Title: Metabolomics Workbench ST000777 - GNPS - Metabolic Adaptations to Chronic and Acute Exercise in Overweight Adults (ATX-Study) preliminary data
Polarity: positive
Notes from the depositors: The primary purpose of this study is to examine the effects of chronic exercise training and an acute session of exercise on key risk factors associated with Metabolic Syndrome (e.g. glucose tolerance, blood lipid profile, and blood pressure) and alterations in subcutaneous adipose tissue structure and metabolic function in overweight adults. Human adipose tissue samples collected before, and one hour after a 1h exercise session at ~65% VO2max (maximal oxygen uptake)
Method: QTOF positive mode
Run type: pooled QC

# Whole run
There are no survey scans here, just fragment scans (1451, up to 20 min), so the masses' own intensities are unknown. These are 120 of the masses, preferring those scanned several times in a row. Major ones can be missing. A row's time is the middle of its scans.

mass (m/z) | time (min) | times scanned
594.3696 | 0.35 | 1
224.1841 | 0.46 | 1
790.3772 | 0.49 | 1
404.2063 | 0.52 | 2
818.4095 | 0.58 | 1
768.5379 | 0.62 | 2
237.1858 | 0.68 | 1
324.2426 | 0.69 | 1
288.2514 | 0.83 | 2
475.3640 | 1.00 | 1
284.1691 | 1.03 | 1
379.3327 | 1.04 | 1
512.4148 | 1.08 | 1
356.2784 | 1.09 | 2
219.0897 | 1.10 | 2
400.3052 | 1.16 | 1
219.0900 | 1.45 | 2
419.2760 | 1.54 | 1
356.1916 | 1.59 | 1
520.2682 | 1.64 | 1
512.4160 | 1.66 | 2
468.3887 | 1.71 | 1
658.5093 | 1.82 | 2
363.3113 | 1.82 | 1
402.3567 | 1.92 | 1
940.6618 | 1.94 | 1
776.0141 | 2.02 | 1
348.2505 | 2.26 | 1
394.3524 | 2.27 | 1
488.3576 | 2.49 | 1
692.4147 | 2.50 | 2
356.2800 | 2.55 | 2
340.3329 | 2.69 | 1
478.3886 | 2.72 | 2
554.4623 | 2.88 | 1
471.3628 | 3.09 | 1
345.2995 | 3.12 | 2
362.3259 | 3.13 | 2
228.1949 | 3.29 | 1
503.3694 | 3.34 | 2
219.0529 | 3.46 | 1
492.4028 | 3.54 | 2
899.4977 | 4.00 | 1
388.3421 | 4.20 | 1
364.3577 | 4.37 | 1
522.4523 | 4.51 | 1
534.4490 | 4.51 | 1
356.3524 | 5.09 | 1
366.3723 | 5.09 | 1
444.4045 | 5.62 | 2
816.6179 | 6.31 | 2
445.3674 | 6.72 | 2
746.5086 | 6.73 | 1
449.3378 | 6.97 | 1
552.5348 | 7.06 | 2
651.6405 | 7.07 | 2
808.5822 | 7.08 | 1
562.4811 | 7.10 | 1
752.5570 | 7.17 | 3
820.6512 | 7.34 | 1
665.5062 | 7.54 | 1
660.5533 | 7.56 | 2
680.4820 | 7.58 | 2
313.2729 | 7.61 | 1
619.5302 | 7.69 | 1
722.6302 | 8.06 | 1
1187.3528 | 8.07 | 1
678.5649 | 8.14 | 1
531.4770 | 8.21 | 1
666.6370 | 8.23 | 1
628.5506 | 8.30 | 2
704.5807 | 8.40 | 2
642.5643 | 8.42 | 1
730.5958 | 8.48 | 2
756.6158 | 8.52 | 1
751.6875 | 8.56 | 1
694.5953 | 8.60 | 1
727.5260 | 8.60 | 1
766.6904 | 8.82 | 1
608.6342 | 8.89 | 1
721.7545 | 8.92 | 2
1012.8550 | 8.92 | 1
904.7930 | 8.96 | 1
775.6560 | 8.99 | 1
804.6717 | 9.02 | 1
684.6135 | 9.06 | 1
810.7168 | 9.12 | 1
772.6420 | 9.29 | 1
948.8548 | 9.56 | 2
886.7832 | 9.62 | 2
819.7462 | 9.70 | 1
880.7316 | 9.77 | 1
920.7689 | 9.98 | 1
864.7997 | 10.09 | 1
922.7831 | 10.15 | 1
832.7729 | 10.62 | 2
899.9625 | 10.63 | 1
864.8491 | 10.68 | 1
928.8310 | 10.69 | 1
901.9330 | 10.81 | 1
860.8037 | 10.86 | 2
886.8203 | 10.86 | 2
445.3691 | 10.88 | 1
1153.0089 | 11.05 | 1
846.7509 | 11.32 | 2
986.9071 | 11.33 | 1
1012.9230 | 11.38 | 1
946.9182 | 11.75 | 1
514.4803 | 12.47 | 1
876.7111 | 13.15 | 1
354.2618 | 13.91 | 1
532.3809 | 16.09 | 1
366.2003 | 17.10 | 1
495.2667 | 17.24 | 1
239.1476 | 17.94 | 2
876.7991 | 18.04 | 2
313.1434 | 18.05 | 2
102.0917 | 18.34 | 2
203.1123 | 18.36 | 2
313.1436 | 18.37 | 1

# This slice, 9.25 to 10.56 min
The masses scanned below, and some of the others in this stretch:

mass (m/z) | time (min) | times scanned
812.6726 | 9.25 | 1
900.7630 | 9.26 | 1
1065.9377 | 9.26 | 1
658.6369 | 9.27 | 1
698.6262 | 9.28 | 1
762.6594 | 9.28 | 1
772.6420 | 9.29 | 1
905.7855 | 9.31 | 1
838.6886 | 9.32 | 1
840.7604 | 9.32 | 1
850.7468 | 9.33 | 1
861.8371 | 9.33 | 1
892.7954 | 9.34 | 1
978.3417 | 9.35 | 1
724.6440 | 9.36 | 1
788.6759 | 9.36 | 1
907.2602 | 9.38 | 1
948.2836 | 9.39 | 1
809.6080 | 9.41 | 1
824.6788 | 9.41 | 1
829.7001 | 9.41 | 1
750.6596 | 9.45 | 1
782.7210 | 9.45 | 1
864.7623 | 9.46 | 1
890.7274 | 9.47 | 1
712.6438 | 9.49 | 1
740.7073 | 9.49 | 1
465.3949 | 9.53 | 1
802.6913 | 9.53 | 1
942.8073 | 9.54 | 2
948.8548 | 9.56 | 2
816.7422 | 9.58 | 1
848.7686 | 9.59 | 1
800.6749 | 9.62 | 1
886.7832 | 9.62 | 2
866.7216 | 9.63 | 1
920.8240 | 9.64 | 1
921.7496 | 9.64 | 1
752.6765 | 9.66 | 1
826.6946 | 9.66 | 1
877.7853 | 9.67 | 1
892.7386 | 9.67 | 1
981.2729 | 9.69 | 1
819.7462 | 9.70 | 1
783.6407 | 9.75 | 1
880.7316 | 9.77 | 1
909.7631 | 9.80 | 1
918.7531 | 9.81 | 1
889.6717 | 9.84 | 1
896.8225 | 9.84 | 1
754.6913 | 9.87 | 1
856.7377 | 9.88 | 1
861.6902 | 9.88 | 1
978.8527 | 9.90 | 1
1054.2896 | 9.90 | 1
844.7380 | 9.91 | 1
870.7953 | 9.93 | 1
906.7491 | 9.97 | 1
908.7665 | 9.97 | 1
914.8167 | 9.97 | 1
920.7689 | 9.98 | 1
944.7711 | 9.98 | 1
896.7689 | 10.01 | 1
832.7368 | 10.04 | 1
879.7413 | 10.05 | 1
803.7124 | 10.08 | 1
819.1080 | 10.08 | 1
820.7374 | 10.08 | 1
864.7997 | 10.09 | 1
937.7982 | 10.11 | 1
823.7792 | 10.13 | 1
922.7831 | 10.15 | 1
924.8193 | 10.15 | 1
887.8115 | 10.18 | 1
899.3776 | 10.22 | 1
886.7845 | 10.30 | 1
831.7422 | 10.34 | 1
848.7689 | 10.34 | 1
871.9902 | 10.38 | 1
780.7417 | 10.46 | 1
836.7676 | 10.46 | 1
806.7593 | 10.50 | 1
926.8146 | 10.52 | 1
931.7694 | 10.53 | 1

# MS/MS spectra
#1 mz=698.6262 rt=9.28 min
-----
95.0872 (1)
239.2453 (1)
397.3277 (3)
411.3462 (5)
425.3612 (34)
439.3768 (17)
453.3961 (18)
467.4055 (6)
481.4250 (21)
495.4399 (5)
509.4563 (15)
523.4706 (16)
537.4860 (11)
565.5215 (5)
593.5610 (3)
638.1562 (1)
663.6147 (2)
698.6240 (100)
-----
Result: Lipid: TG 39:0 (C42H80O6, [M+NH4]+).
Assigned peaks: 411.3462 C25H47O4+; 425.3612 C26H49O4+; 439.3768 C27H51O4+; 453.3961 C28H53O4+; 481.4250 C30H57O4+; 495.4399 C31H59O4+; 509.4563 C32H61O4+ (C10H23NO2 lost); 523.4706 C33H63O4+ (C9H21NO2 lost); 537.4860 C34H65O4+ (C8H19NO2 lost); 698.6240 C42H84NO6+ (precursor)

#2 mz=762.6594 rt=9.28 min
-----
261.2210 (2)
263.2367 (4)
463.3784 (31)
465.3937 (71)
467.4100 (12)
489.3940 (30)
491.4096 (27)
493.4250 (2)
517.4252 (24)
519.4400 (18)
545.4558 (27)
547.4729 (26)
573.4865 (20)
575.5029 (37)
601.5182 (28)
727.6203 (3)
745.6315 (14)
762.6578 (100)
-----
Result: [M+NH4]+ of TG 44:3, C47H84O6 (rule-based lipid annotation).
Assigned peaks: 263.2367 C18H31O+; 463.3784 C29H51O4+; 465.3937 C29H53O4+; 467.4100 C29H55O4+; 489.3940 C31H53O4+; 491.4096 C31H55O4+; 517.4252 C33H57O4+; 519.4400 C33H59O4+; 545.4558 C35H61O4+; 547.4729 C35H63O4+; 573.4865 C37H65O4+ (C10H23NO2 lost); 575.5029 C37H67O4+ (C10H21NO2 lost); 601.5182 C39H69O4+ (C8H19NO2 lost); 745.6315 C47H85O6+ (NH3 lost); 762.6578 C47H88NO6+ (precursor)

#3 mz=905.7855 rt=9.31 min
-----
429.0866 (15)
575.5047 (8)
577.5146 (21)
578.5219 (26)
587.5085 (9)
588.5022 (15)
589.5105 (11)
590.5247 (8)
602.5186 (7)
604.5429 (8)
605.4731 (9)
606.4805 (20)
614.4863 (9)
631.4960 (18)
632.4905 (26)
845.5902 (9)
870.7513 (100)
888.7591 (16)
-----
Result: Precursor loses NH3 to 888.7591, H2O + NH3 to 870.7513. No formula scored well. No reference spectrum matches.

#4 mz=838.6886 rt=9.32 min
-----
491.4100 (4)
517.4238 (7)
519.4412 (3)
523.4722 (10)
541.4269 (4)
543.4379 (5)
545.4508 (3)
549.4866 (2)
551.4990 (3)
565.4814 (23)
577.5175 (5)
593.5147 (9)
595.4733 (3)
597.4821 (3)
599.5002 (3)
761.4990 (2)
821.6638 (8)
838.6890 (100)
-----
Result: Lipid: TG 50:7 (C53H88O6, [M+NH4]+). Only the total of carbons and double bonds is known.
Assigned peaks: 491.4100 C31H55O4+; 517.4238 C33H57O4+; 519.4412 C33H59O4+; 523.4722 C33H63O4+; 541.4269 C35H57O4+; 543.4379 C35H59O4+; 549.4866 C35H65O4+; 565.4814 C35H65O5+; 577.5175 C37H69O4+; 593.5147 C37H69O5+; 595.4733 C39H63O4+; 599.5002 C39H67O4+; 821.6638 C53H89O6+ (NH3 lost); 838.6890 C53H92NO6+ (precursor)

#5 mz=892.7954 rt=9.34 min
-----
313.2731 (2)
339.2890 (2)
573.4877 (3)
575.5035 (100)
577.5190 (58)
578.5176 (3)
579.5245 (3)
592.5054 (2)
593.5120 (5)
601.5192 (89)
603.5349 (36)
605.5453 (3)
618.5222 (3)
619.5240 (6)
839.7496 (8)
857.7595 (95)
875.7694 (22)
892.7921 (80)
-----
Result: Likely formula C55H102O7 ([M+NH4]+, ion C55H106NO7+). Confidence 0.99.
Assigned peaks: 575.5035 C37H67O4+; 577.5190 C37H69O4+; 593.5120 C37H69O5+; 603.5349 C39H71O4+; 839.7496 C55H99O5+ (2 H2O + NH3 lost); 857.7595 C55H101O6+ (H2O + NH3 lost); 875.7694 C55H103O7+ (NH3 lost); 892.7921 C55H106NO7+ (precursor)

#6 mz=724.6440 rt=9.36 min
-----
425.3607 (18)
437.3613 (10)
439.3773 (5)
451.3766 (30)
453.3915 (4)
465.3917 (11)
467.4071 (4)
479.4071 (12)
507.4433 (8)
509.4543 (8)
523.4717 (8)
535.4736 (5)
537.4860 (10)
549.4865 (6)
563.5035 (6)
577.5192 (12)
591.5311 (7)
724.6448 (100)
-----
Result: [M+NH4]+ of TG 41:1, C44H82O6 (rule-based lipid annotation).
Assigned peaks: 425.3607 C26H49O4+; 437.3613 C27H49O4+; 439.3773 C27H51O4+; 451.3766 C28H51O4+; 453.3915 C28H53O4+; 465.3917 C29H53O4+; 467.4071 C29H55O4+; 479.4071 C30H55O4+; 507.4433 C32H59O4+; 509.4543 C32H61O4+; 523.4717 C33H63O4+; 535.4736 C34H63O4+ (C10H23NO2 lost); 537.4860 C34H65O4+ (C10H21NO2 lost); 549.4865 C35H65O4+ (C9H21NO2 lost); 563.5035 C36H67O4+ (C8H19NO2 lost); 577.5192 C37H69O4+ (C7H17NO2 lost); 724.6448 C44H86NO6+ (precursor)

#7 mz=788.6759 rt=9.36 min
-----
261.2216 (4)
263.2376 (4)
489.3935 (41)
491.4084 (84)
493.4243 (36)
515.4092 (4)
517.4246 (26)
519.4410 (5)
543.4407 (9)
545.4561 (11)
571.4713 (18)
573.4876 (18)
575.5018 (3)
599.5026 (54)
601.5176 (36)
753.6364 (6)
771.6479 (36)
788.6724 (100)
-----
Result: Lipid: TG 46:4 (C49H86O6, [M+NH4]+). Sum composition; the individual chains are not resolved.
Assigned peaks: 261.2216 C18H29O+; 263.2376 C18H31O+; 489.3935 C31H53O4+; 491.4084 C31H55O4+; 493.4243 C31H57O4+; 515.4092 C33H55O4+; 517.4246 C33H57O4+; 519.4410 C33H59O4+; 543.4407 C35H59O4+; 545.4561 C35H61O4+; 571.4713 C37H63O4+; 573.4876 C37H65O4+; 599.5026 C39H67O4+ (C10H23NO2 lost); 601.5176 C39H69O4+ (C10H21NO2 lost); 753.6364 C49H85O5+ (H2O + NH3 lost); 771.6479 C49H87O6+ (NH3 lost); 788.6724 C49H90NO6+ (precursor)

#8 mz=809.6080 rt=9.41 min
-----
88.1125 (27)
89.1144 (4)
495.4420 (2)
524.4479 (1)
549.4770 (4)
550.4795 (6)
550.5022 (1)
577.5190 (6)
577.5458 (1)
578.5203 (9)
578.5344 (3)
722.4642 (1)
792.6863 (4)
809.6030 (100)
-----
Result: Appears at about the same time as scan 7, and the two masses fit one molecule, C49H86O6, as [M+NH4]+ there and [M+K]+ here. That would make the ion C49H86KO6+.

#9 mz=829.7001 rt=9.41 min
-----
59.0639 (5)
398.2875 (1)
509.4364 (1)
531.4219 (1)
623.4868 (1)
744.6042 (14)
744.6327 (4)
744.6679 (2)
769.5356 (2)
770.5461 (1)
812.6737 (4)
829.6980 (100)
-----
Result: Ion formula C51H93N2O6+; adduct and structure open. This ion alone may not settle the call. Confidence 0.94.
Assigned peaks: 509.4364 C35H57O2+; 744.6042 C45H80N2O6+•; 744.6327 C50H82NO3+; 812.6737 C51H90NO6+ (NH3 lost); 829.6980 C51H93N2O6+ (precursor)

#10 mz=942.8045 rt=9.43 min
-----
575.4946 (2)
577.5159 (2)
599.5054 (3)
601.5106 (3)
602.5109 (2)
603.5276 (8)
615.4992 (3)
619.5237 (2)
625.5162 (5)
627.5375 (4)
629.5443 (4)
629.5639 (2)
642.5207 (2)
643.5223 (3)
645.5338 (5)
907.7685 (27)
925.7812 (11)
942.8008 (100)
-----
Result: Tentative composition C59H106NO7+. What was isolated is the M+2 isotope of that ion.

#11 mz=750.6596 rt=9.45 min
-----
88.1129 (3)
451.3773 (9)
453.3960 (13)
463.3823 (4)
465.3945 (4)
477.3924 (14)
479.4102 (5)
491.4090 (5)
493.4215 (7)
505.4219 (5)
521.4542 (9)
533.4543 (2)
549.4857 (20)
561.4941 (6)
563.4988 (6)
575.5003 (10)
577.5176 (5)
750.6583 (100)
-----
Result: Ion formula C46H88NO6+; adduct and structure open. Confidence 0.97.
Assigned peaks: 451.3773 C28H51O4+; 453.3960 C28H53O4+; 465.3945 C29H53O4+; 477.3924 C30H53O4+; 479.4102 C30H55O4+; 491.4090 C31H55O4+; 521.4542 C33H61O4+; 533.4543 C34H61O4+; 549.4857 C35H65O4+; 575.5003 C37H67O4+ (C9H21NO2 lost); 577.5176 C37H69O4+ (C9H19NO2 lost); 750.6583 C46H88NO6+ (precursor)

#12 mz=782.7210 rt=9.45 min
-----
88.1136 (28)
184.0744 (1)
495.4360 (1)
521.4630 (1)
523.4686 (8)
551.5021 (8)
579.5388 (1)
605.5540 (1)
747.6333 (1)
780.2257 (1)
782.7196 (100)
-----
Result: Precursor ion composition C48H96NO6+; no structure assigned.
Assigned peaks: 551.5021 C35H67O4+; 782.7196 C48H96NO6+ (precursor)

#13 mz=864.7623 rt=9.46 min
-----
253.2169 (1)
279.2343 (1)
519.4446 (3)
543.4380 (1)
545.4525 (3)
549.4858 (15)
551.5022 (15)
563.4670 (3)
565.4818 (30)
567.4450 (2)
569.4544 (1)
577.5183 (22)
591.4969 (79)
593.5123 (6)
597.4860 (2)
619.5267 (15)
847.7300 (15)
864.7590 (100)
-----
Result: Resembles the [M+NH4]+ spectrum of TG 49:1 (m/z 836.7702); the precursor differs by +CO. Formula C53H98O7, [M+NH4]+. The link is tentative.
Assigned peaks: 549.4858 C35H65O4+; 551.5022 C35H67O4+; 563.4670 C35H63O5+; 565.4818 C35H65O5+; 577.5183 C37H69O4+; 591.4969 C37H67O5+; 593.5123 C37H69O5+; 619.5267 C39H71O5+; 864.7590 C53H102NO7+ (precursor)

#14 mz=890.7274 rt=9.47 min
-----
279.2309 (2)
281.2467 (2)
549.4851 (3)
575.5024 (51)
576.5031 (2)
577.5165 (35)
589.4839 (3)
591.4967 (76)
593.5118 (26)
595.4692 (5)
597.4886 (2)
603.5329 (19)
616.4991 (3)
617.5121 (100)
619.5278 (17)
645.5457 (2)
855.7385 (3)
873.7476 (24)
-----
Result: Tentative composition C57H96NO6+.
Assigned peaks: 575.5024 C37H67O4+; 577.5165 C37H69O4+; 591.4967 C37H67O5+; 593.5118 C37H69O5+; 595.4692 C39H63O4+; 603.5329 C39H71O4+; 617.5121 C39H69O5+; 619.5278 C39H71O5+

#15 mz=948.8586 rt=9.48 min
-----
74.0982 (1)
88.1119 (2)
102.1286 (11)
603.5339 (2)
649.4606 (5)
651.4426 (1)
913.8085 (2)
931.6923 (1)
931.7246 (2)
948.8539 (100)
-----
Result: Fragments with one fitting formula: 102.1286 C6H16N+, 88.1119 C5H14N+. No formula scored well. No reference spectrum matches.

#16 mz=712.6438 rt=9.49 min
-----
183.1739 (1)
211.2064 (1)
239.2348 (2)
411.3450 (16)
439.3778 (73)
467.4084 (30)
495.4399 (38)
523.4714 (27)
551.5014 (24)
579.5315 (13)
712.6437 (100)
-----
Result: Level 3: TG 40:0 | C43H82O6 | [M+NH4]+.
Assigned peaks: 411.3450 C25H47O4+; 439.3778 C27H51O4+; 467.4084 C29H55O4+; 495.4399 C31H59O4+; 523.4714 C33H63O4+ (C10H23NO2 lost); 551.5014 C35H67O4+ (C8H19NO2 lost); 579.5315 C37H71O4+ (C6H15NO2 lost); 712.6437 C43H86NO6+ (precursor)

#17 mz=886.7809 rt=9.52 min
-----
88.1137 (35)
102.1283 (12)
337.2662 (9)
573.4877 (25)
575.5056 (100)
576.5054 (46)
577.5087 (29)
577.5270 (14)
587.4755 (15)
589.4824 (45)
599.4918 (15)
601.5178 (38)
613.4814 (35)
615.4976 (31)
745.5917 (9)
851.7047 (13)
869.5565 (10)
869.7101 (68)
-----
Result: Tentative composition C56H104NO6+. Confidence 0.87. Likely class: Glycerolipids.
Assigned peaks: 573.4877 C37H65O4+; 575.5056 C37H67O4+; 589.4824 C37H65O5+; 599.4918 C38H65NO4+•; 601.5178 C39H69O4+; 615.4976 C39H67O5+

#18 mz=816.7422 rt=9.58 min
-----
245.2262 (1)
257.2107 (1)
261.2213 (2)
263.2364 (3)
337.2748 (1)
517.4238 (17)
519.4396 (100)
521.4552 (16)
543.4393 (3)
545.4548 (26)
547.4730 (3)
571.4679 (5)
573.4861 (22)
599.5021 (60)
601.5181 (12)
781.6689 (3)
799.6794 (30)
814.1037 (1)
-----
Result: Tentative composition C52H98NO5+. This ion alone may not settle the call. Confidence 0.88.
Assigned peaks: 517.4238 C33H57O4+; 519.4396 C33H59O4+; 521.4552 C33H61O4+; 545.4548 C35H61O4+; 573.4861 C37H65O4+; 601.5181 C39H69O4+

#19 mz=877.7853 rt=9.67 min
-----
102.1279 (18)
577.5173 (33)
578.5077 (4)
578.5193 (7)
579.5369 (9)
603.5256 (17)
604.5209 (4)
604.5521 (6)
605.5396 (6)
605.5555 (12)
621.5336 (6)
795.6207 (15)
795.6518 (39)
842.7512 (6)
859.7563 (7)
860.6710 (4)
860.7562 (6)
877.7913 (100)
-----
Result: Precursor loses H2O + NH3 to 842.7512. Fragments with one fitting formula: 102.1279 C6H16N+. No formula scored well. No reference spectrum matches.

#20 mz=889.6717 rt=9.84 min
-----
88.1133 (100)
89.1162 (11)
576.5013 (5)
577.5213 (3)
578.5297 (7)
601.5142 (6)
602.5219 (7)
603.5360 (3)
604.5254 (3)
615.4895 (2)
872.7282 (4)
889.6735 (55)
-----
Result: Tentative composition C55H94KO6+. This ion alone may not settle the call.

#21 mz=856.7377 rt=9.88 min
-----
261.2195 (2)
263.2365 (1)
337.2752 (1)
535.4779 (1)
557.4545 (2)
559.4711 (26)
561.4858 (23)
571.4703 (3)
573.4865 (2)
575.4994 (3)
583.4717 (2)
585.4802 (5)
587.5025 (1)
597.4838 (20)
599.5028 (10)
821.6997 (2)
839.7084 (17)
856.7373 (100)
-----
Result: [M+NH4]+ of TG 51:5, C54H94O6 (rule-based lipid annotation).
Assigned peaks: 337.2752 C21H37O3+; 557.4545 C36H61O4+; 559.4711 C36H63O4+; 561.4858 C36H65O4+; 571.4703 C37H63O4+; 573.4865 C37H65O4+; 583.4717 C38H63O4+; 599.5028 C39H67O4+; 821.6997 C54H93O5+ (H2O + NH3 lost); 839.7084 C54H95O6+ (NH3 lost); 856.7373 C54H98NO6+ (precursor)

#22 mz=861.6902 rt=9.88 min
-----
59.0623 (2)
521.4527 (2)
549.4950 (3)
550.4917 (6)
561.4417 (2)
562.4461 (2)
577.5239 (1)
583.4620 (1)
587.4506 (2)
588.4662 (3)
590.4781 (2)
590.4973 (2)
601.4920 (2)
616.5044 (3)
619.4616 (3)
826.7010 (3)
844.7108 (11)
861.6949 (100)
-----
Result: Appears at about the same time as scan 21, and the two masses fit one molecule, C54H94O6, as [M+NH4]+ there and [M+Na]+ here. So this ion is probably C54H94NaO6+.

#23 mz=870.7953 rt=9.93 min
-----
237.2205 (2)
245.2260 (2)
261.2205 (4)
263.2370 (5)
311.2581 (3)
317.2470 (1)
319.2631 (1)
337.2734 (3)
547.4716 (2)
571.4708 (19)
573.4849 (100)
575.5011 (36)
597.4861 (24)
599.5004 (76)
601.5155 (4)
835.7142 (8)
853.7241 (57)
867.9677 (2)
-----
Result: Tentative composition C56H104NO5+. This ion alone may not settle the call. Confidence 0.61.
Assigned peaks: 263.2370 C18H31O+; 571.4708 C37H63O4+; 573.4849 C37H65O4+; 575.5011 C37H67O4+; 599.5004 C39H67O4+

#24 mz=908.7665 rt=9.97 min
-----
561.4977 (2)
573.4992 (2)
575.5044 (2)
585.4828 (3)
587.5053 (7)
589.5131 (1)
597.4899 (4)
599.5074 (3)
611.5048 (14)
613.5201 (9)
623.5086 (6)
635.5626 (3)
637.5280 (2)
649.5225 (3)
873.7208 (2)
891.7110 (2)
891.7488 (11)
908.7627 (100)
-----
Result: Precursor ion composition C58H102NO6+; no structure assigned.
Assigned peaks: 575.5044 C37H67O4+; 587.5053 C38H67O4+; 597.4899 C39H65O4+; 611.5048 C40H67O4+; 613.5201 C40H69O4+; 623.5086 C37H69NO6+•; 635.5626 C40H75O5+; 637.5280 C38H71NO6+•; 649.5225 C43H69O4+; 891.7488 C58H99O6+ (NH3 lost); 908.7627 C58H102NO6+ (precursor)

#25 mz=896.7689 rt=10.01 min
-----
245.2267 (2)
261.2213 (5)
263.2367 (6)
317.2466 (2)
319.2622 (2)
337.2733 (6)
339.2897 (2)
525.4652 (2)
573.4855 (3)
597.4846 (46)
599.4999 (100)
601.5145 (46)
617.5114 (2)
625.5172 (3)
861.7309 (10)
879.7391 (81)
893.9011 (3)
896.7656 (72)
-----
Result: Lipid: TG 54:6 (C57H98O6, [M+NH4]+).
Assigned peaks: 261.2213 C18H29O+; 263.2367 C18H31O+; 337.2733 C21H37O3+; 597.4846 C39H65O4+; 861.7309 C57H97O5+ (H2O + NH3 lost); 879.7391 C57H99O6+ (NH3 lost); 896.7656 C57H102NO6+ (precursor)

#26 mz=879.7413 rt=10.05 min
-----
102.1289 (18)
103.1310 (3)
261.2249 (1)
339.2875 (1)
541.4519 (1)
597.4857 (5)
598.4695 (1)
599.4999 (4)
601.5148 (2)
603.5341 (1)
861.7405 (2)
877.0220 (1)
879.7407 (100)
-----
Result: Elutes with scan 25, and the two masses fit one molecule, C57H98O6, as [M+NH4]+ there and [M+H]+ here. Going by this scan only: Tentative composition C55H100NaO6+.

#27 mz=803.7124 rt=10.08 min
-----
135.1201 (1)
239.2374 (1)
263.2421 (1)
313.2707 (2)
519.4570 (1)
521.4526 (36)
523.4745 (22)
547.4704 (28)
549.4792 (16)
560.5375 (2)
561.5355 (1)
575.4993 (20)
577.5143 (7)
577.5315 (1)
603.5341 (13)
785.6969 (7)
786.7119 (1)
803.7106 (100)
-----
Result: Ion formula C51H95O6+; adduct and structure open. This ion alone may not settle the call.

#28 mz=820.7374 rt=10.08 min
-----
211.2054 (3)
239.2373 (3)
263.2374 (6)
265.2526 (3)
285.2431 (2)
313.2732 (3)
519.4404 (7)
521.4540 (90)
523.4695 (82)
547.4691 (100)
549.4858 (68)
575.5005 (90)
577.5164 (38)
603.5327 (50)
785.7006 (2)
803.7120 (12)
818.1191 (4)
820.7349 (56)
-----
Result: Level 3: TG 48:2 | C51H94O6 | [M+NH4]+.
Assigned peaks: 263.2374 C18H31O+; 519.4404 C33H59O4+; 521.4540 C33H61O4+; 523.4695 C33H63O4+; 547.4691 C35H63O4+; 549.4858 C35H65O4+; 575.5005 C37H67O4+; 577.5164 C37H69O4+; 603.5327 C39H71O4+; 803.7120 C51H95O6+ (NH3 lost); 820.7349 C51H98NO6+ (precursor)

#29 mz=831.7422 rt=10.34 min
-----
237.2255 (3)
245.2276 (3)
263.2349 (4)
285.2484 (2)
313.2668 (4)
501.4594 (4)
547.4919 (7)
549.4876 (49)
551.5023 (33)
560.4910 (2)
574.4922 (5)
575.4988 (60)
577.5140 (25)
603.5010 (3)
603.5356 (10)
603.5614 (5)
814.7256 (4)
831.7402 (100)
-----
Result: Ion formula C53H99O6+; adduct and structure open. This ion alone may not settle the call. Confidence 0.95.
Assigned peaks: 245.2276 C18H29+; 547.4919 C32H67O6+; 549.4876 C35H65O4+; 551.5023 C35H67O4+; 603.5010 C38H67O5+; 603.5356 C39H71O4+; 831.7402 C53H99O6+ (precursor)

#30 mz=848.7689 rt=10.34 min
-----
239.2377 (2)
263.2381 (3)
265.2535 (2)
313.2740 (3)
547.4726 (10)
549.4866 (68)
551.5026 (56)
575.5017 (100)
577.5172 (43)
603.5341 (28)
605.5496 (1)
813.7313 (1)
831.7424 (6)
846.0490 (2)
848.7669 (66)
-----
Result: [M+NH4]+ of TG 50:2, C53H98O6 (rule-based lipid annotation). Sum composition; the individual chains are not resolved.
Assigned peaks: 547.4726 C35H63O4+; 549.4866 C35H65O4+; 551.5026 C35H67O4+; 575.5017 C37H67O4+; 577.5172 C37H69O4+; 603.5341 C39H71O4+; 831.7424 C53H99O6+ (NH3 lost); 848.7669 C53H102NO6+ (precursor)

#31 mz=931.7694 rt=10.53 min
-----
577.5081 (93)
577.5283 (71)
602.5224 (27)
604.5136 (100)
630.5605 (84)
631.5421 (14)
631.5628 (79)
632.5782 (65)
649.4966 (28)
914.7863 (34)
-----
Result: Ion formula C59H104NaO6+; adduct and structure open. This ion alone may not settle the call.

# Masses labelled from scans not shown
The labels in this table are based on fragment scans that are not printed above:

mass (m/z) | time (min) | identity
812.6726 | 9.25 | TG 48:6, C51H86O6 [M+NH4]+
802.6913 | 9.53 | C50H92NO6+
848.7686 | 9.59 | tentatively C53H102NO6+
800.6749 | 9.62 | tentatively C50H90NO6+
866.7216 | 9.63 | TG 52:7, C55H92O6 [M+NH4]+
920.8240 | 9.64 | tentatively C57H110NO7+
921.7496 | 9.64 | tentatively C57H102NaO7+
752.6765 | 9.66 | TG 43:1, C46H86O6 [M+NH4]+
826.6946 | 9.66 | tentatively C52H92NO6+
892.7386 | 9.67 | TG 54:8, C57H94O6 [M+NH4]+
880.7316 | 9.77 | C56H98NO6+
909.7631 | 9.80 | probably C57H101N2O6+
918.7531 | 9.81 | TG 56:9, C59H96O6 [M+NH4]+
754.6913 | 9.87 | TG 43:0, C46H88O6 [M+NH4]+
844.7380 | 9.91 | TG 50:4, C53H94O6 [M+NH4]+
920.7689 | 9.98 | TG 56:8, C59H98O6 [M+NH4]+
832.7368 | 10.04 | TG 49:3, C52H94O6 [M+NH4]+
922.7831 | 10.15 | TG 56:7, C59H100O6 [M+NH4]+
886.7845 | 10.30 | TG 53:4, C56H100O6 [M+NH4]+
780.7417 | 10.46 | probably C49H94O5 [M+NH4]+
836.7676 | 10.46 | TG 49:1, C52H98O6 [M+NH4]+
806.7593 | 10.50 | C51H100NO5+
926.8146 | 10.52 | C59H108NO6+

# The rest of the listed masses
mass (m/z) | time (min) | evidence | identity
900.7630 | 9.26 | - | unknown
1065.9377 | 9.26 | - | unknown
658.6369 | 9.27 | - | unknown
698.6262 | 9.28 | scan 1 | TG 39:0, C42H80O6 [M+NH4]+
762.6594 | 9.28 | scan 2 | TG 44:3, C47H84O6 [M+NH4]+
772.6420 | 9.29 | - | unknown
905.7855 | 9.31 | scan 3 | unknown
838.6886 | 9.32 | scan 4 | TG 50:7, C53H88O6 [M+NH4]+
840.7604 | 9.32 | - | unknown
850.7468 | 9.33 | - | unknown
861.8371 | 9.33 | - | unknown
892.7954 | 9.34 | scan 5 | probably C55H102O7 [M+NH4]+
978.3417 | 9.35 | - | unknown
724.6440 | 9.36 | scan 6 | TG 41:1, C44H82O6 [M+NH4]+
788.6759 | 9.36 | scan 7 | TG 46:4, C49H86O6 [M+NH4]+
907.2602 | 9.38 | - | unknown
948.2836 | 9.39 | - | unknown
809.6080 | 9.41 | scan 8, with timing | probably [M+K]+ of the molecule that gives 788.6759 (TG 46:4)
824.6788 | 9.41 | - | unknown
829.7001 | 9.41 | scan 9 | probably C51H93N2O6+
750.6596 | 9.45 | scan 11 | C46H88NO6+
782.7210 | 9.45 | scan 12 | C48H96NO6+
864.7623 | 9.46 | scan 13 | probably C53H98O7 [M+NH4]+
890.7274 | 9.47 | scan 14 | tentatively C57H96NO6+
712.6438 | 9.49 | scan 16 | TG 40:0, C43H82O6 [M+NH4]+
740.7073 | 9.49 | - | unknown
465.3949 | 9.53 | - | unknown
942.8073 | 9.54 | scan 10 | perhaps an isotope peak of C59H106NO7+
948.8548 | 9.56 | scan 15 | unknown
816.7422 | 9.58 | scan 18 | tentatively C52H98NO5+
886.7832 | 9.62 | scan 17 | tentatively C56H104NO6+
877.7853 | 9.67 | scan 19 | unknown
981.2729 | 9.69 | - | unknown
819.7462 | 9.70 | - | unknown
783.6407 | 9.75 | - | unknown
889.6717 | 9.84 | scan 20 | tentatively C55H94KO6+
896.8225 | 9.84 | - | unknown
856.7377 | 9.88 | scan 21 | TG 51:5, C54H94O6 [M+NH4]+
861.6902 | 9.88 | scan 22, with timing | probably [M+Na]+ of the molecule that gives 856.7377 (TG 51:5)
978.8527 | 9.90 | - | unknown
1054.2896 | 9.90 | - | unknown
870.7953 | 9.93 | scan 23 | tentatively C56H104NO5+
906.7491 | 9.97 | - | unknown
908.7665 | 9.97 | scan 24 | C58H102NO6+
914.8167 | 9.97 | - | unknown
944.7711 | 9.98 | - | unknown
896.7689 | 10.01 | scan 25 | TG 54:6, C57H98O6 [M+NH4]+
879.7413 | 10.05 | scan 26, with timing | tentatively C55H100NaO6+, though it may just be [M+H]+ of the molecule that gives 896.7689 (TG 54:6)
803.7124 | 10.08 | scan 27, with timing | probably [M+H]+ of the molecule that gives 820.7374 (TG 48:2)
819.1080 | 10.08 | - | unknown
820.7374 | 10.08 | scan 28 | TG 48:2, C51H94O6 [M+NH4]+
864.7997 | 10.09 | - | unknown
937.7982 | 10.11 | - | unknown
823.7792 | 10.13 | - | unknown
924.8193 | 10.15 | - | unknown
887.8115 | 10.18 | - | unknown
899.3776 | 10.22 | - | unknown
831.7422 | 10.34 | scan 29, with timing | probably [M+H]+ of the molecule that gives 848.7689 (TG 50:2)
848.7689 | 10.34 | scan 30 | TG 50:2, C53H98O6 [M+NH4]+
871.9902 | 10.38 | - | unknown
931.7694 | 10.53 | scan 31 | probably C59H104NaO6+

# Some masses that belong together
- At 9.36 min, 2 masses probably come from one molecule, TG 46:4 (C49H86O6): 788.6759 [M+NH4]+ and 809.6080 [M+K]+.
- At 9.88 min, 2 masses probably come from one molecule, TG 51:5 (C54H94O6): 856.7377 [M+NH4]+ and 861.6902 [M+Na]+.
- At 10.08 min, 2 masses probably come from one molecule, TG 48:2 (C51H94O6): 820.7374 [M+NH4]+ and 803.7124 [M+H]+.
- At 10.34 min, 2 masses probably come from one molecule, TG 50:2 (C53H98O6): 848.7689 [M+NH4]+ and 831.7422 [M+H]+.